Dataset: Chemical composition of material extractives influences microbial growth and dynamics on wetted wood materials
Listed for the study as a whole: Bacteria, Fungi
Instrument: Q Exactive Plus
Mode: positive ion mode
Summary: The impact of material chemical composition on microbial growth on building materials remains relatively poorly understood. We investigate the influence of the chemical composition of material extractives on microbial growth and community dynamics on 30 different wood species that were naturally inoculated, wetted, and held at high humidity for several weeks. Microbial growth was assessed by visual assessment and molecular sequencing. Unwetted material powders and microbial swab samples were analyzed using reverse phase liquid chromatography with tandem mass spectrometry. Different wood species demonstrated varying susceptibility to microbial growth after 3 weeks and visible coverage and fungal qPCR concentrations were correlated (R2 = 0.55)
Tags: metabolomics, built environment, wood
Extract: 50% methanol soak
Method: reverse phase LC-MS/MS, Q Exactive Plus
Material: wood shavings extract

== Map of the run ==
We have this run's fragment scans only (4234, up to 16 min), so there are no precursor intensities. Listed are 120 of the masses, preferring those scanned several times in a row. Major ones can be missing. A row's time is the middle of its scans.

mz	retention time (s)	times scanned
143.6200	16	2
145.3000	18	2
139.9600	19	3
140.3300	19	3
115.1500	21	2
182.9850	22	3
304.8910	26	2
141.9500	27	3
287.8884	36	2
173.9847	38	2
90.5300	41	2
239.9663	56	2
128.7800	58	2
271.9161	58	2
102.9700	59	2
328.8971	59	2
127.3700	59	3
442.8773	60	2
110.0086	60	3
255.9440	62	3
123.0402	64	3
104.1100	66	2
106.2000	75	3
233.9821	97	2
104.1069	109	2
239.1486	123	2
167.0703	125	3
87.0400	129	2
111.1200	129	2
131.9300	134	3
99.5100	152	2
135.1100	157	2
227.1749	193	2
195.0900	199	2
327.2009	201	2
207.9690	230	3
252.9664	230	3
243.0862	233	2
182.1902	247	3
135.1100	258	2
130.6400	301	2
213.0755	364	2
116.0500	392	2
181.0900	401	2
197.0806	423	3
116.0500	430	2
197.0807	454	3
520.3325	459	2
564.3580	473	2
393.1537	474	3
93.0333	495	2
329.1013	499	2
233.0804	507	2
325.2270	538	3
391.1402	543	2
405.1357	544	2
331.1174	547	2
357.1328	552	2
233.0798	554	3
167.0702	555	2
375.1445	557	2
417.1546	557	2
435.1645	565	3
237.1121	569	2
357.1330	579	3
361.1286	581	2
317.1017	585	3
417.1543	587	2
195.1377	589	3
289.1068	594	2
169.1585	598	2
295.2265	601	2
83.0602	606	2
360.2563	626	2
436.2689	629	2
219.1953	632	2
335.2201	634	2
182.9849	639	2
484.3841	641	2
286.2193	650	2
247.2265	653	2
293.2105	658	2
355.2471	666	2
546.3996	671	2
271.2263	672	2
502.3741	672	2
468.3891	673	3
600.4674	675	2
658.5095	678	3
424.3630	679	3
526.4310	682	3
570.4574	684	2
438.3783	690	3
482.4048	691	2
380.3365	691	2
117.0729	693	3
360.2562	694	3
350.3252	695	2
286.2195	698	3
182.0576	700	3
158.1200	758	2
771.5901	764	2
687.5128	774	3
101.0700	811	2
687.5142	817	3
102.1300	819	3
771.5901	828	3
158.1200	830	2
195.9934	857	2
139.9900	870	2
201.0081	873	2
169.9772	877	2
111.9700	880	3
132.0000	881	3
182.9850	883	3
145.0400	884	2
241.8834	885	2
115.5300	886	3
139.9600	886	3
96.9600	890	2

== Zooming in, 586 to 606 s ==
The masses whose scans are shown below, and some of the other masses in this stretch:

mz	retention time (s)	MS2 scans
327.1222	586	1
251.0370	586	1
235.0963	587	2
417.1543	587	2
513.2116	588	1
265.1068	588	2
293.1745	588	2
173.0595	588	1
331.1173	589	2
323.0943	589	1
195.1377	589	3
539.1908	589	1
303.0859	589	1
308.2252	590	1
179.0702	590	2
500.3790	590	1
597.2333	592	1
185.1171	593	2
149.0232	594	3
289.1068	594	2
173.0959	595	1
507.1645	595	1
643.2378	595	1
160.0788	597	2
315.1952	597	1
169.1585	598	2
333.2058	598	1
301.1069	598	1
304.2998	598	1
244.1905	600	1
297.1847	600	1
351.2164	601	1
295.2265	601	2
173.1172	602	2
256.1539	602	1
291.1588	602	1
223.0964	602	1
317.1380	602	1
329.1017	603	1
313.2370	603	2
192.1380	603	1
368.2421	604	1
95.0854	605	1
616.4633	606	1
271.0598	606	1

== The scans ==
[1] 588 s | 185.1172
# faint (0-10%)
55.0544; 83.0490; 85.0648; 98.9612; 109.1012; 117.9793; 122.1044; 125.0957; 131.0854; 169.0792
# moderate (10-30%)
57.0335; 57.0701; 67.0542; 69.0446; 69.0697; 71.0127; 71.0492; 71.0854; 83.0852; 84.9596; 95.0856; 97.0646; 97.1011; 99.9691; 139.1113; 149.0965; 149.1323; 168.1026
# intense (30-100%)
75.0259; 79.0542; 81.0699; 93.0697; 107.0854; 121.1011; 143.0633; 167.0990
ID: Ion C10H17O3+, likely [M+H]+ of C10H16O3; structure open. Estimated probability 0.73.
Peak formulas, by exact mass:
  55.0544 C4H7+ (C6H10O3 lost)
  57.0335 C3H5O+ (C7H12O2 lost)
  57.0701 C4H9+ (C6H8O3 lost)
  67.0542 C5H7+ (C5H10O3 lost)
  69.0697 C5H9+ (C5H8O3 lost)
  71.0127 C3H3O2+ (C7H14O lost)
  71.0492 C4H7O+ (C6H10O2 lost)
  71.0854 C5H11+ (C5H6O3 lost)
  79.0542 C6H7+ (C4H10O3 lost)
  81.0699 C6H9+ (C4H8O3 lost)
  83.0490 C5H7O+ (C5H10O2 lost)
  83.0852 C6H11+ (C4H6O3 lost)
  85.0648 C5H9O+ (C5H8O2 lost)
  93.0697 C7H9+ (C3H8O3 lost)
  95.0856 C7H11+ (C3H6O3 lost)
  97.0646 C6H9O+ (C4H8O2 lost)
  97.1011 C7H13+ (C3H4O3 lost)
  107.0854 C8H11+ (C2H6O3 lost)
  109.1012 C8H13+ (C2H4O3 lost)
  121.1011 C9H13+ (CH2O2 + H2O lost)
  125.0957 C8H13O+ (C2H4O2 lost)
  131.0854 C10H11+ (3 H2O lost)
  139.1113 C9H15O+ (CH2O2 lost)
  149.0965 C10H13O+ (2 H2O lost)

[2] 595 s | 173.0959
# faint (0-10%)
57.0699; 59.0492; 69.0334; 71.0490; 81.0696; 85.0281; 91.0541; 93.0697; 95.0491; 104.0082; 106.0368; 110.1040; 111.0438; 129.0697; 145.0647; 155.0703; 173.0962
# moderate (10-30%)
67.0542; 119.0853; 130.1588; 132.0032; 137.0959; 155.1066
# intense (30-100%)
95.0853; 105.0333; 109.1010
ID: Ion formula probably C12H13O+. Estimated probability 0.81.
Peak formulas, by exact mass:
  67.0542 C5H7+ (C7H6O lost)
  81.0696 C6H9+ (C6H4O lost)
  91.0541 C7H7+ (C5H6O lost)
  93.0697 C7H9+ (C5H4O lost)
  105.0333 C7H5O+ (C5H8 lost)
  119.0853 C9H11+ (C3H2O lost)
  145.0647 C10H9O+ (C2H4 lost)
  173.0962 C12H13O+ (precursor)

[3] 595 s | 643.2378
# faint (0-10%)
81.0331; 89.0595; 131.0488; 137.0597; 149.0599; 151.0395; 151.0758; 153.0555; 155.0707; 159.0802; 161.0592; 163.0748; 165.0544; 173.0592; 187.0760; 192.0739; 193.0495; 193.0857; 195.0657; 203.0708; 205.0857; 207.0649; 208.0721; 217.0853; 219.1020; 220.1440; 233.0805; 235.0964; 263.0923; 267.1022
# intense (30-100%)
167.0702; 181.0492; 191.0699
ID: Neutral formula C33H38O13 ([M+H]+); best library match HDPP-syringaresinol, SMILES COc1cc(C(=O)C(CO)Oc2c(OC)cc(C3OCC4C(c5cc(OC)c(O)c(OC)c5)OCC34)cc2OC)cc(OC)c1O.
Peak formulas, by exact mass:
  81.0331 C5H5O+
  131.0488 C9H7O+
  137.0597 C8H9O2+
  149.0599 C9H9O2+
  151.0395 C8H7O3+
  153.0555 C8H9O3+ (piece *c1cc(OC)c(O)c(OC)c1)
  155.0707 C8H11O3+ (piece *c1cc(OC)c(O)c(OC)c1)
  161.0592 C10H9O2+
  163.0748 C10H11O2+
  165.0544 C9H9O3+
  167.0702 C9H11O3+
  173.0592 C11H9O2+
  181.0492 C9H9O4+ (piece *C(=O)c1cc(OC)c(O)c(OC)c1)
  187.0760 C12H11O2+
  191.0699 C11H11O3+
  193.0857 C11H13O3+
  195.0657 C10H11O4+
  203.0708 C12H11O3+
  205.0857 C12H13O3+
  207.0649 C11H11O4+
  217.0853 C13H13O3+
  219.1020 C13H15O3+
  233.0805 C13H13O4+
  235.0964 C13H15O4+
  263.0923 C14H15O5+
  267.1022 C17H15O3+

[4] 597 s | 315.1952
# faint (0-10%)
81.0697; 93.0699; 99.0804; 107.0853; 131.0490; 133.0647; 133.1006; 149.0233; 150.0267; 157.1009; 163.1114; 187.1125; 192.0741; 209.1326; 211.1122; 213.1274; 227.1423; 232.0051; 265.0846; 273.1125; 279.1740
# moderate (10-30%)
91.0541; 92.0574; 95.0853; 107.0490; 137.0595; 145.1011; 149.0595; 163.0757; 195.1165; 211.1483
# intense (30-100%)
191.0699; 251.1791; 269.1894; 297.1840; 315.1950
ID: Composition C20H27O3+; not identified further. Estimated probability 0.99.
Peak formulas, by exact mass:
  81.0697 C6H9+
  91.0541 C7H7+
  93.0699 C7H9+
  95.0853 C7H11+
  99.0804 C6H11O+
  107.0490 C7H7O+
  107.0853 C8H11+
  131.0490 C9H7O+ (C11H20O2 lost)
  133.0647 C9H9O+ (C11H18O2 lost)
  133.1006 C10H13+ (C10H14O3 lost)
  137.0595 C8H9O2+ (C12H18O lost)
  145.1011 C11H13+ (C9H14O3 lost)
  149.0233 C8H5O3+ (C12H22 lost)
  149.0595 C9H9O2+ (C11H18O lost)
  157.1009 C12H13+ (C8H14O3 lost)
  163.0757 C10H11O2+ (C10H16O lost)
  163.1114 C11H15O+ (C9H12O2 lost)
  187.1125 C13H15O+ (C7H12O2 lost)
  191.0699 C11H11O3+ (C9H16 lost)
  195.1165 C15H15+ (C5H12O3 lost)
  209.1326 C16H17+ (C4H10O3 lost)
  211.1122 C15H15O+ (C5H12O2 lost)
  211.1483 C16H19+ (C4H8O3 lost)
  213.1274 C15H17O+ (C5H10O2 lost)
  227.1423 C16H19O+ (C4H8O2 lost)
  251.1791 C19H23+ (CH2O2 + H2O lost)
  269.1894 C19H25O+ (CH2O2 lost)
  279.1740 C20H23O+ (2 H2O lost)
  297.1840 C20H25O2+ (H2O lost)
  315.1950 C20H27O3+ (precursor)

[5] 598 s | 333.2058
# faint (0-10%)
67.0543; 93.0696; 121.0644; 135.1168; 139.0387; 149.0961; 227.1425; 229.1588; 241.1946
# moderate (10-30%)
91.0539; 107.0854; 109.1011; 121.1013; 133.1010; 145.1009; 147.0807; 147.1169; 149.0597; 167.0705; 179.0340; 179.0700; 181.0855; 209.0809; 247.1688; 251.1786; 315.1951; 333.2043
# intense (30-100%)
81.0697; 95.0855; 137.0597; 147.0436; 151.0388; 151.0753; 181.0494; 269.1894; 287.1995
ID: Composition C20H29O4+; not identified further. Estimated probability 0.99.
Peak formulas, by exact mass:
  67.0543 C5H7+
  81.0697 C6H9+
  91.0539 C7H7+
  93.0696 C7H9+
  95.0855 C7H11+
  107.0854 C8H11+
  109.1011 C8H13+
  121.0644 C8H9O+
  121.1013 C9H13+
  133.1010 C10H13+
  135.1168 C10H15+ (C10H14O4 lost)
  137.0597 C8H9O2+ (C12H20O2 lost)
  139.0387 C7H7O3+ (C13H22O lost)
  145.1009 C11H13+ (C9H16O4 lost)
  147.0436 C9H7O2+ (C11H22O2 lost)
  147.0807 C10H11O+ (C10H18O3 lost)
  147.1169 C11H15+ (C9H14O4 lost)
  149.0597 C9H9O2+ (C11H20O2 lost)
  149.0961 C10H13O+ (C10H16O3 lost)
  151.0388 C8H7O3+ (C12H22O lost)
  151.0753 C9H11O2+ (C11H18O2 lost)
  167.0705 C9H11O3+ (C11H18O lost)
  179.0340 C9H7O4+ (C11H22 lost)
  179.0700 C10H11O3+ (C10H18O lost)
  181.0494 C9H9O4+ (C11H20 lost)
  181.0855 C10H13O3+ (C10H16O lost)
  209.0809 C11H13O4+ (C9H16 lost)
  227.1425 C16H19O+ (C4H10O3 lost)
  229.1588 C16H21O+ (C4H8O3 lost)
  241.1946 C18H25+ (C2H4O4 lost)
  247.1688 C16H23O2+ (C4H6O2 lost)
  251.1786 C19H23+
  269.1894 C19H25O+ (CH2O2 + H2O lost)
  287.1995 C19H27O2+ (CH2O2 lost)
  315.1951 C20H27O3+ (H2O lost)
  333.2043 C20H29O4+ (precursor)

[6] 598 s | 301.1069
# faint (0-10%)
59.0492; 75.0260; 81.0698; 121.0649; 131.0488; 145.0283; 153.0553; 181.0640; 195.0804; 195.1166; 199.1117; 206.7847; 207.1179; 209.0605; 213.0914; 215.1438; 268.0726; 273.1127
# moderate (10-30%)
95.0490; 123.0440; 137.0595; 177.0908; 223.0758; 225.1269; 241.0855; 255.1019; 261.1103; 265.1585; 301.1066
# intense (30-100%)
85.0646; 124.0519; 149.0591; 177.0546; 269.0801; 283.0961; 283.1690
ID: Ion C17H17O5+, likely [M+H]+ of C17H16O5; structure open. Estimated probability 0.81.
Chance of each structure for C17H16O5 [M+H]+:
  COc1cc(C=C(C=O)Oc2ccccc2OC)ccc1O, p=0.42
  2,3-bis(4-hydroxy-3-methoxyphenyl)prop-2-enal, COc1cc(C=C(C=O)c2ccc(O)c(OC)c2)ccc1O, p=0.03
  none of these, p=0.55
Peak formulas, by exact mass:
  59.0492 C3H7O+
  81.0698 C6H9+
  85.0646 C5H9O+
  95.0490 C6H7O+
  121.0649 C8H9O+ (C9H8O4 lost)
  123.0440 C7H7O2+ (C10H10O3 lost)
  131.0488 C9H7O+ (C8H10O4 lost)
  137.0595 C8H9O2+ (C9H8O3 lost)
  145.0283 C9H5O2+ (C8H12O3 lost)
  149.0591 C9H9O2+ (C8H8O3 lost)
  153.0553 C8H9O3+ (C9H8O2 lost)
  177.0546 C10H9O3+ (C7H8O2 lost)
  177.0908 C11H13O2+ (C6H4O3 lost)
  181.0640 C13H9O+ (C4H8O4 lost)
  195.0804 C14H11O+ (C3H6O4 lost)
  195.1166 C15H15+ (C2H2O5 lost)
  199.1117 C14H15O+ (C3H2O4 lost)
  209.0605 C14H9O2+ (C3H8O3 lost)
  213.0914 C14H13O2+ (C3H4O3 lost)
  223.0758 C15H11O2+ (C2H6O3 lost)
  241.0855 C15H13O3+ (C2H4O2 lost)
  255.1019 C16H15O3+ (CH2O2 lost)
  269.0801 C16H13O4+ (CH4O lost)
  273.1127 C16H17O4+ (CO lost)
  283.0961 C17H15O4+ (H2O lost)
  301.1066 C17H17O5+ (precursor)

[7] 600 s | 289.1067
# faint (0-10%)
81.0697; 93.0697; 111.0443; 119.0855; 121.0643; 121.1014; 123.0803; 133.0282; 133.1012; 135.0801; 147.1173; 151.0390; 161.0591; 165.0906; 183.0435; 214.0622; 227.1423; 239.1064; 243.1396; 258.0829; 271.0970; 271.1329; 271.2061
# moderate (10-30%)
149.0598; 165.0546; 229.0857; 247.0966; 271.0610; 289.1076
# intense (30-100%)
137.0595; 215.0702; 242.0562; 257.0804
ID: Ion C16H17O5+, likely [M+H]+ of C16H16O5; structure open. Estimated probability 0.84.
Peak formulas, by exact mass:
  93.0697 C7H9+ (C9H8O5 lost)
  119.0855 C9H11+ (C7H6O5 lost)
  121.0643 C8H9O+ (C8H8O4 lost)
  123.0803 C8H11O+ (C8H6O4 lost)
  133.0282 C8H5O2+ (C8H12O3 lost)
  133.1012 C10H13+ (C6H4O5 lost)
  137.0595 C8H9O2+ (C8H8O3 lost)
  149.0598 C9H9O2+ (C7H8O3 lost)
  151.0390 C8H7O3+ (C8H10O2 lost)
  161.0591 C10H9O2+ (C6H8O3 lost)
  165.0546 C9H9O3+ (C7H8O2 lost)
  165.0906 C10H13O2+ (C6H4O3 lost)
  183.0435 C12H7O2+ (C4H10O3 lost)
  215.0702 C13H11O3+ (C3H6O2 lost)
  229.0857 C14H13O3+ (C2H4O2 lost)
  247.0966 C14H15O4+ (C2H2O lost)
  257.0804 C15H13O4+ (CH4O lost)
  289.1076 C16H17O5+ (precursor)

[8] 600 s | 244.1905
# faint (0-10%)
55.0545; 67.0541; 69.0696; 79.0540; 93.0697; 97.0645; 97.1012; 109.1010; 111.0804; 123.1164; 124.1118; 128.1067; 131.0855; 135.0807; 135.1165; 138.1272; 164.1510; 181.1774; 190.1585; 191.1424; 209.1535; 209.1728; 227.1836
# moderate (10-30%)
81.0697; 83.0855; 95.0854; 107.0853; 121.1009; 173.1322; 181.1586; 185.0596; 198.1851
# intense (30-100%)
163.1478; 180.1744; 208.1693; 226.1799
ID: Ion C13H26NO3+, likely [M+H]+ of C13H25NO3; structure open. Estimated probability 0.97. Class: Fatty Acyls.
Chance of each structure for C13H25NO3 [M+H]+:
  13-amino-13-oxotridecanoic acid, NC(=O)CCCCCCCCCCCC(=O)O (in silico), p=0.21
  none of these, p=0.79
Peak formulas, by exact mass:
  67.0541 C5H7+ (C8H19NO3 lost)
  81.0697 C6H9+ (C7H17NO3 lost)
  83.0855 C6H11+ (C7H15NO3 lost)
  93.0697 C7H9+
  95.0854 C7H11+ (C6H15NO3 lost)
  97.1012 C7H13+ (C6H13NO3 lost)
  107.0853 C8H11+
  111.0804 C7H11O+ (C6H15NO2 lost)
  121.1009 C9H13+
  135.1165 C10H15+
  163.1478 C12H19+
  173.1322 C13H17+
  180.1744 C12H22N+ (CH2O2 + H2O lost)
  181.1586 C12H21O+ (CH5NO2 lost)
  190.1585 C13H20N+ (3 H2O lost)
  198.1851 C12H24NO+ (CH2O2 lost)
  208.1693 C13H22NO+ (2 H2O lost)
  209.1535 C13H21O2+ (H2O + NH3 lost)
  226.1799 C13H24NO2+ (H2O lost)

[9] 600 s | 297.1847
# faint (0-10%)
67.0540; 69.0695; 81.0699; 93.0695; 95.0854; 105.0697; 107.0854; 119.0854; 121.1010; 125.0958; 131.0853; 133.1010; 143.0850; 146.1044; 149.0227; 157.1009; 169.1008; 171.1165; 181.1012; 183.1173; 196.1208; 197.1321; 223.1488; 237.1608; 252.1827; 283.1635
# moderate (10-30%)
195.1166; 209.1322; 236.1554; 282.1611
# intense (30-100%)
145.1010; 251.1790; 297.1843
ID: Composition C20H25O2+; not identified further. Estimated probability 1.00. Class: Prenol lipids.
Peak formulas, by exact mass:
  67.0540 C5H7+
  81.0699 C6H9+
  93.0695 C7H9+
  95.0854 C7H11+
  105.0697 C8H9+ (C12H16O2 lost)
  107.0854 C8H11+ (C12H14O2 lost)
  119.0854 C9H11+ (C11H14O2 lost)
  121.1010 C9H13+ (C11H12O2 lost)
  131.0853 C10H11+ (C10H14O2 lost)
  145.1010 C11H13+ (C9H12O2 lost)
  157.1009 C12H13+ (C8H12O2 lost)
  169.1008 C13H13+ (C7H12O2 lost)
  181.1012 C14H13+ (C6H12O2 lost)
  195.1166 C15H15+ (C5H10O2 lost)
  209.1322 C16H17+ (C4H8O2 lost)
  223.1488 C17H19+ (C3H6O2 lost)
  251.1790 C19H23+ (CH2O2 lost)
  297.1843 C20H25O2+ (precursor)

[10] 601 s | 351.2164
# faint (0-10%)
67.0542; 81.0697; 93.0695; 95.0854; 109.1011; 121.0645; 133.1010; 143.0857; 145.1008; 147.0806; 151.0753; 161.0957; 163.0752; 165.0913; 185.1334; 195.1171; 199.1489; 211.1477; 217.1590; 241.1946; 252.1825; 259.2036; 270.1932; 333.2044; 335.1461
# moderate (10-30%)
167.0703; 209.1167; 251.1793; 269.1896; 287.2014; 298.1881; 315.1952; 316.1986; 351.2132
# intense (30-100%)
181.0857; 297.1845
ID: Ion C20H31O5+, likely [M+H]+ of C20H30O5; structure open. Estimated probability 0.98.
Peak formulas, by exact mass:
  81.0697 C6H9+
  109.1011 C8H13+
  151.0753 C9H11O2+
  165.0913 C10H13O2+ (C10H18O3 lost)
  167.0703 C9H11O3+ (C11H20O2 lost)
  181.0857 C10H13O3+ (C10H18O2 lost)
  209.1167 C12H17O3+ (C8H14O2 lost)
  251.1793 C19H23+
  269.1896 C19H25O+
  287.2014 C19H27O2+ (CH2O2 + H2O lost)
  297.1845 C20H25O2+ (3 H2O lost)
  315.1952 C20H27O3+ (2 H2O lost)
  333.2044 C20H29O4+ (H2O lost)
  351.2132 C20H31O5+ (precursor)

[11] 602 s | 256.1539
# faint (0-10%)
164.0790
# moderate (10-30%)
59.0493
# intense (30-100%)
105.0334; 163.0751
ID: Ion C13H22NO4+, likely [M+NH4]+ of C13H18O4; structure open. Estimated probability 0.99. Class: Benzene and substituted derivatives.
Chance of each structure for C13H18O4 [M+NH4]+:
  1-(2-hydroxypropoxy)propan-2-yl benzoate, CC(O)COCC(C)OC(=O)c1ccccc1, p=0.13
  1-(1-hydroxypropan-2-yloxy)propan-2-yl benzoate, CC(CO)OCC(C)OC(=O)c1ccccc1, p=0.10
  2-(2-hydroxypropoxy)propyl benzoate, CC(O)COC(C)COC(=O)c1ccccc1, p=0.04
  2-(1-hydroxypropan-2-yloxy)propyl benzoate, CC(CO)OC(C)COC(=O)c1ccccc1, p=0.03
  none of these, p=0.70
Peak formulas, by exact mass:
  59.0493 C3H7O+ (C10H15NO3 lost)
  105.0334 C7H5O+
  163.0751 C10H11O2+

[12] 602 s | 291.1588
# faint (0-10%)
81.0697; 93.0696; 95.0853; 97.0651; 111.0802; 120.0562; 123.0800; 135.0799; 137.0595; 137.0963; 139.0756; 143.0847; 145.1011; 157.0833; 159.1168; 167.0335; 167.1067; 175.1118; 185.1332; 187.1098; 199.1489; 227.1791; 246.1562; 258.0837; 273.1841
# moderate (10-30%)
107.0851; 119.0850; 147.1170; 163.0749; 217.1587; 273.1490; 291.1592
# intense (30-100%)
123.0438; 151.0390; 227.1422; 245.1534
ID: Ion C17H23O4+, likely [M+H]+ of C17H22O4; structure open. Estimated probability 0.93.
Chance of each structure for C17H22O4 [M+H]+:
  CC1(C(=O)O)CCCC2(C)C3CCC(=O)C=C3C(=O)CC12, p=0.11
  none of these, p=0.89
Peak formulas, by exact mass:
  81.0697 C6H9+
  93.0696 C7H9+ (C10H14O4 lost)
  95.0853 C7H11+ (C10H12O4 lost)
  97.0651 C6H9O+ (C11H14O3 lost)
  107.0851 C8H11+ (C9H12O4 lost)
  111.0802 C7H11O+ (C10H12O3 lost)
  119.0850 C9H11+ (C8H12O4 lost)
  123.0438 C7H7O2+ (C10H16O2 lost)
  123.0800 C8H11O+ (C9H12O3 lost)
  135.0799 C9H11O+ (C8H12O3 lost)
  137.0595 C8H9O2+ (C9H14O2 lost)
  137.0963 C9H13O+ (C8H10O3 lost)
  139.0756 C8H11O2+ (C9H12O2 lost)
  143.0847 C11H11+ (C6H12O4 lost)
  145.1011 C11H13+ (C6H10O4 lost)
  147.1170 C11H15+ (C6H8O4 lost)
  151.0390 C8H7O3+ (C9H16O lost)
  159.1168 C12H15+ (C5H8O4 lost)
  163.0749 C10H11O2+ (C7H12O2 lost)
  167.0335 C8H7O4+ (C9H16 lost)
  167.1067 C10H15O2+ (C7H8O2 lost)
  175.1118 C12H15O+ (C5H8O3 lost)
  185.1332 C14H17+ (C3H6O4 lost)
  187.1098 C13H15O+ (C4H8O3 lost)
  199.1489 C15H19+ (C2H4O4 lost)
  217.1587 C15H21O+ (C2H2O3 lost)
  227.1422 C16H19O+ (CH2O2 + H2O lost)
  245.1534 C16H21O2+ (CH2O2 lost)
  273.1490 C17H21O3+ (H2O lost)
  291.1592 C17H23O4+ (precursor)

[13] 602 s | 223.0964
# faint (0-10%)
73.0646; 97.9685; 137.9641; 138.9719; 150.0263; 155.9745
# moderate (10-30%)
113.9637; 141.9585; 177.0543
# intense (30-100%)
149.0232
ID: [M+H]+ of C12H14O4; best candidate, uncertain: Diethyl phthalate, CCOC(=O)c1ccccc1C(=O)OCC. Estimated probability 0.58. Class: Benzene and substituted derivatives.
Chance of each structure for C12H14O4 [M+H]+:
  Diethyl phthalate, CCOC(=O)c1ccccc1C(=O)OCC, p=0.58
  none of these, p=0.42
Peak formulas, by exact mass:
  149.0232 C8H5O3+ (C4H10O lost)
  177.0543 C10H9O3+ (C2H6O lost)

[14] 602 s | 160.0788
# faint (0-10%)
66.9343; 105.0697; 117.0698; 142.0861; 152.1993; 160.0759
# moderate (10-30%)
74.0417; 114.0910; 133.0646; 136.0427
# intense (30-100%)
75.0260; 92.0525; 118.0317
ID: Ion formula probably C7H14NOS+. Estimated probability 0.57.
Peak formulas, by exact mass:
  75.0260 C3H7S+ (C4H7NO lost)
  92.0525 C3H10NS+ (C4H4O lost)
  114.0910 C6H12NO+ (CH2S lost)
  118.0317 C4H8NOS+ (C3H6 lost)

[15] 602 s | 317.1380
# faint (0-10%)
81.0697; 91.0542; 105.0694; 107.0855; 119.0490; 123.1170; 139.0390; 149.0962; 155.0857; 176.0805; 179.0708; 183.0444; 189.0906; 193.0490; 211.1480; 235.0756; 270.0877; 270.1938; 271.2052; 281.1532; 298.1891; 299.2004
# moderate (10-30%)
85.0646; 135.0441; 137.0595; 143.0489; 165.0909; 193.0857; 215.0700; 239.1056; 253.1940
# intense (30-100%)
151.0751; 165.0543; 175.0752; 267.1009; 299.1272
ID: Composition C18H21O5+; not identified further. Estimated probability 0.95.
Peak formulas, by exact mass:
  85.0646 C5H9O+
  91.0542 C7H7+
  105.0694 C8H9+
  123.1170 C9H15+ (C9H6O5 lost)
  135.0441 C8H7O2+ (C10H14O3 lost)
  137.0595 C8H9O2+ (C10H12O3 lost)
  139.0390 C7H7O3+ (C11H14O2 lost)
  143.0489 C10H7O+ (C8H14O4 lost)
  149.0962 C10H13O+ (C8H8O4 lost)
  151.0751 C9H11O2+ (C9H10O3 lost)
  155.0857 C12H11+ (C6H10O5 lost)
  165.0543 C9H9O3+ (C9H12O2 lost)
  165.0909 C10H13O2+ (C8H8O3 lost)
  175.0752 C11H11O2+ (C7H10O3 lost)
  179.0708 C10H11O3+ (C8H10O2 lost)
  183.0444 C12H7O2+ (C6H14O3 lost)
  189.0906 C12H13O2+ (C6H8O3 lost)
  193.0490 C10H9O4+ (C8H12O lost)
  193.0857 C11H13O3+ (C7H8O2 lost)
  211.1480 C16H19+ (C2H2O5 lost)
  215.0700 C13H11O3+ (C5H10O2 lost)
  235.0756 C16H11O2+
  239.1056 C16H15O2+ (C2H6O3 lost)
  267.1009 C17H15O3+
  299.1272 C18H19O4+ (H2O lost)

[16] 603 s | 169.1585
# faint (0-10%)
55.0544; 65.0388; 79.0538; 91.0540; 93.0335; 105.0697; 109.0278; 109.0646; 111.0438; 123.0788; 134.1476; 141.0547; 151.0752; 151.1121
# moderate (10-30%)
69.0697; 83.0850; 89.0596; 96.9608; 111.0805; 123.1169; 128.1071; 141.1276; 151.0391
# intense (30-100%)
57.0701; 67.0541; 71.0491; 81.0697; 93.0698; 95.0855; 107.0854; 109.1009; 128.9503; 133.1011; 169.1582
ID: Composition C11H21O+; not identified further. Estimated probability 0.98.
Peak formulas, by exact mass:
  55.0544 C4H7+ (C7H14O lost)
  57.0701 C4H9+ (C7H12O lost)
  65.0388 C5H5+
  67.0541 C5H7+ (C6H14O lost)
  69.0697 C5H9+ (C6H12O lost)
  71.0491 C4H7O+ (C7H14 lost)
  79.0538 C6H7+
  81.0697 C6H9+ (C5H12O lost)
  83.0850 C6H11+ (C5H10O lost)
  95.0855 C7H11+ (C4H10O lost)
  107.0854 C8H11+
  109.1009 C8H13+ (C3H8O lost)
  111.0805 C7H11O+ (C4H10 lost)
  123.1169 C9H15+ (C2H6O lost)
  141.1276 C9H17O+ (C2H4 lost)
  169.1582 C11H21O+ (precursor)

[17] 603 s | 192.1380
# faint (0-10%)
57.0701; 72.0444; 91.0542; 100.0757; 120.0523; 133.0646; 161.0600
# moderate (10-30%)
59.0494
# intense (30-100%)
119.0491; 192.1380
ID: Composition C12H18NO+; not identified further. Estimated probability 1.00. Class: Benzene and substituted derivatives.
Peak formulas, by exact mass:
  59.0494 C3H7O+ (C9H11N lost)
  119.0491 C8H7O+ (C4H11N lost)
  192.1380 C12H18NO+ (precursor)

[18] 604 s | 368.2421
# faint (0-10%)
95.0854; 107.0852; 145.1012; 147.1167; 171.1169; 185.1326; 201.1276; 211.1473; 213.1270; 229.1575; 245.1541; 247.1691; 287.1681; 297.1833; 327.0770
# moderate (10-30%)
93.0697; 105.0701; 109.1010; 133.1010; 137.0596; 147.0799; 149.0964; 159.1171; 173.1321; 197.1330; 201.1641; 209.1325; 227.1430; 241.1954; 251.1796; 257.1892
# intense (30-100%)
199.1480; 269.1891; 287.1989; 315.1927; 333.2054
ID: Elutes with scan 10, and together they fit one molecule, C20H30O5, as [M+H]+ there and [M+NH4]+ here. That would make the ion C20H34NO5+.
Peak formulas, by exact mass:
  93.0697 C7H9+
  95.0854 C7H11+
  105.0701 C8H9+
  107.0852 C8H11+
  109.1010 C8H13+
  133.1010 C10H13+
  137.0596 C8H9O2+
  145.1012 C11H13+
  147.0799 C10H11O+
  147.1167 C11H15+
  149.0964 C10H13O+
  159.1171 C12H15+
  171.1169 C13H15+
  173.1321 C13H17+ (C7H17NO5 lost)
  185.1326 C14H17+
  197.1330 C15H17+
  199.1480 C15H19+
  201.1276 C14H17O+
  201.1641 C15H21+ (C5H13NO5 lost)
  241.1954 C18H25+
  247.1691 C16H23O2+ (C4H11NO3 lost)
  251.1796 C19H23+
  257.1892 C18H25O+
  269.1891 C19H25O+
  287.1989 C19H27O2+
  297.1833 C20H25O2+
  315.1927 C20H27O3+ (2 H2O + NH3 lost)
  333.2054 C20H29O4+ (H2O + NH3 lost)

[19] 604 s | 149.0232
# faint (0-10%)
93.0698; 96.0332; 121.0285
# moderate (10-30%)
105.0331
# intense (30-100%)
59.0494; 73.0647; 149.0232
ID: Ion formula probably C8H5O3+. This scan alone may not settle the call. Some main peaks are unassigned, so the spectrum may be mixed.

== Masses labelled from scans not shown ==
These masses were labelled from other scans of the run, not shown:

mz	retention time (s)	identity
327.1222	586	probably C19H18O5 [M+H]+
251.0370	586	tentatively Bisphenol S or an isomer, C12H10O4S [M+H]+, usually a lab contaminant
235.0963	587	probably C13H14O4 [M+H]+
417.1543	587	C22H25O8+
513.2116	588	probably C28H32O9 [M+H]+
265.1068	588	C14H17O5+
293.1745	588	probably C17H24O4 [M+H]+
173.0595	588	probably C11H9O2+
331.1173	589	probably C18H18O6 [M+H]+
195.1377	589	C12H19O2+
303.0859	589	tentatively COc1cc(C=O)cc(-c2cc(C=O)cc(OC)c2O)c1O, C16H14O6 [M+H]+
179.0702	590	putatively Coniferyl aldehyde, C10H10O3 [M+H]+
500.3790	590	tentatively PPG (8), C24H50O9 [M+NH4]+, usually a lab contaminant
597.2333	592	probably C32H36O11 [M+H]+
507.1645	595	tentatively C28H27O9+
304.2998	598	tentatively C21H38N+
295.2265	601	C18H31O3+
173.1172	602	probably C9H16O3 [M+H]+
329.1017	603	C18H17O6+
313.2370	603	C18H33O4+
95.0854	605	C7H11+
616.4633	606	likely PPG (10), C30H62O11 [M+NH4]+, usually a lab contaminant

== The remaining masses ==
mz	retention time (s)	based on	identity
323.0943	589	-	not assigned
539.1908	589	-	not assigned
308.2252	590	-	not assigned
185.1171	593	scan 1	probably C10H16O3 [M+H]+
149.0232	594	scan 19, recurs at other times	tentatively C8H5O3+ (the spectrum may be mixed) (perhaps background, or a peak's tail)
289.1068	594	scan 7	probably C16H16O5 [M+H]+
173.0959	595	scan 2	tentatively C12H13O+
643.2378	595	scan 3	putatively HDPP-syringaresinol, C33H38O13 [M+H]+
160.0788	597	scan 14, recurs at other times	tentatively C7H14NOS+ (perhaps background, or a peak's tail)
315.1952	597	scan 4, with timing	probably [M+H-2H2O]+ of the molecule that gives 351.2164 (C20H30O5)
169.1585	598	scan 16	C11H21O+
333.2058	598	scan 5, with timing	probably [M+H-H2O]+ of the molecule that gives 351.2164 (C20H30O5)
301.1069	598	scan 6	probably C17H16O5 [M+H]+
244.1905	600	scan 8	probably C13H25NO3 [M+H]+
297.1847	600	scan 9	C20H25O2+
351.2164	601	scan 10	probably C20H30O5 [M+H]+
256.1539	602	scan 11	probably C13H18O4 [M+NH4]+
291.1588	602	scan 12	probably C17H22O4 [M+H]+
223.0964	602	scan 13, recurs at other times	tentatively Diethyl phthalate, C12H14O4 [M+H]+, usually a lab contaminant (perhaps background, or a peak's tail)
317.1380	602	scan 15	C18H21O5+
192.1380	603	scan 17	C12H18NO+
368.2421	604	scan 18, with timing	probably [M+NH4]+ of the molecule that gives 351.2164 (C20H30O5)
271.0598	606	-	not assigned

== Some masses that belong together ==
- At 601 s, 4 masses probably come from one molecule, C20H30O5: 351.2164 [M+H]+, 368.2421 [M+NH4]+, 333.2058 [M+H-H2O]+ and 315.1952 [M+H-2H2O]+.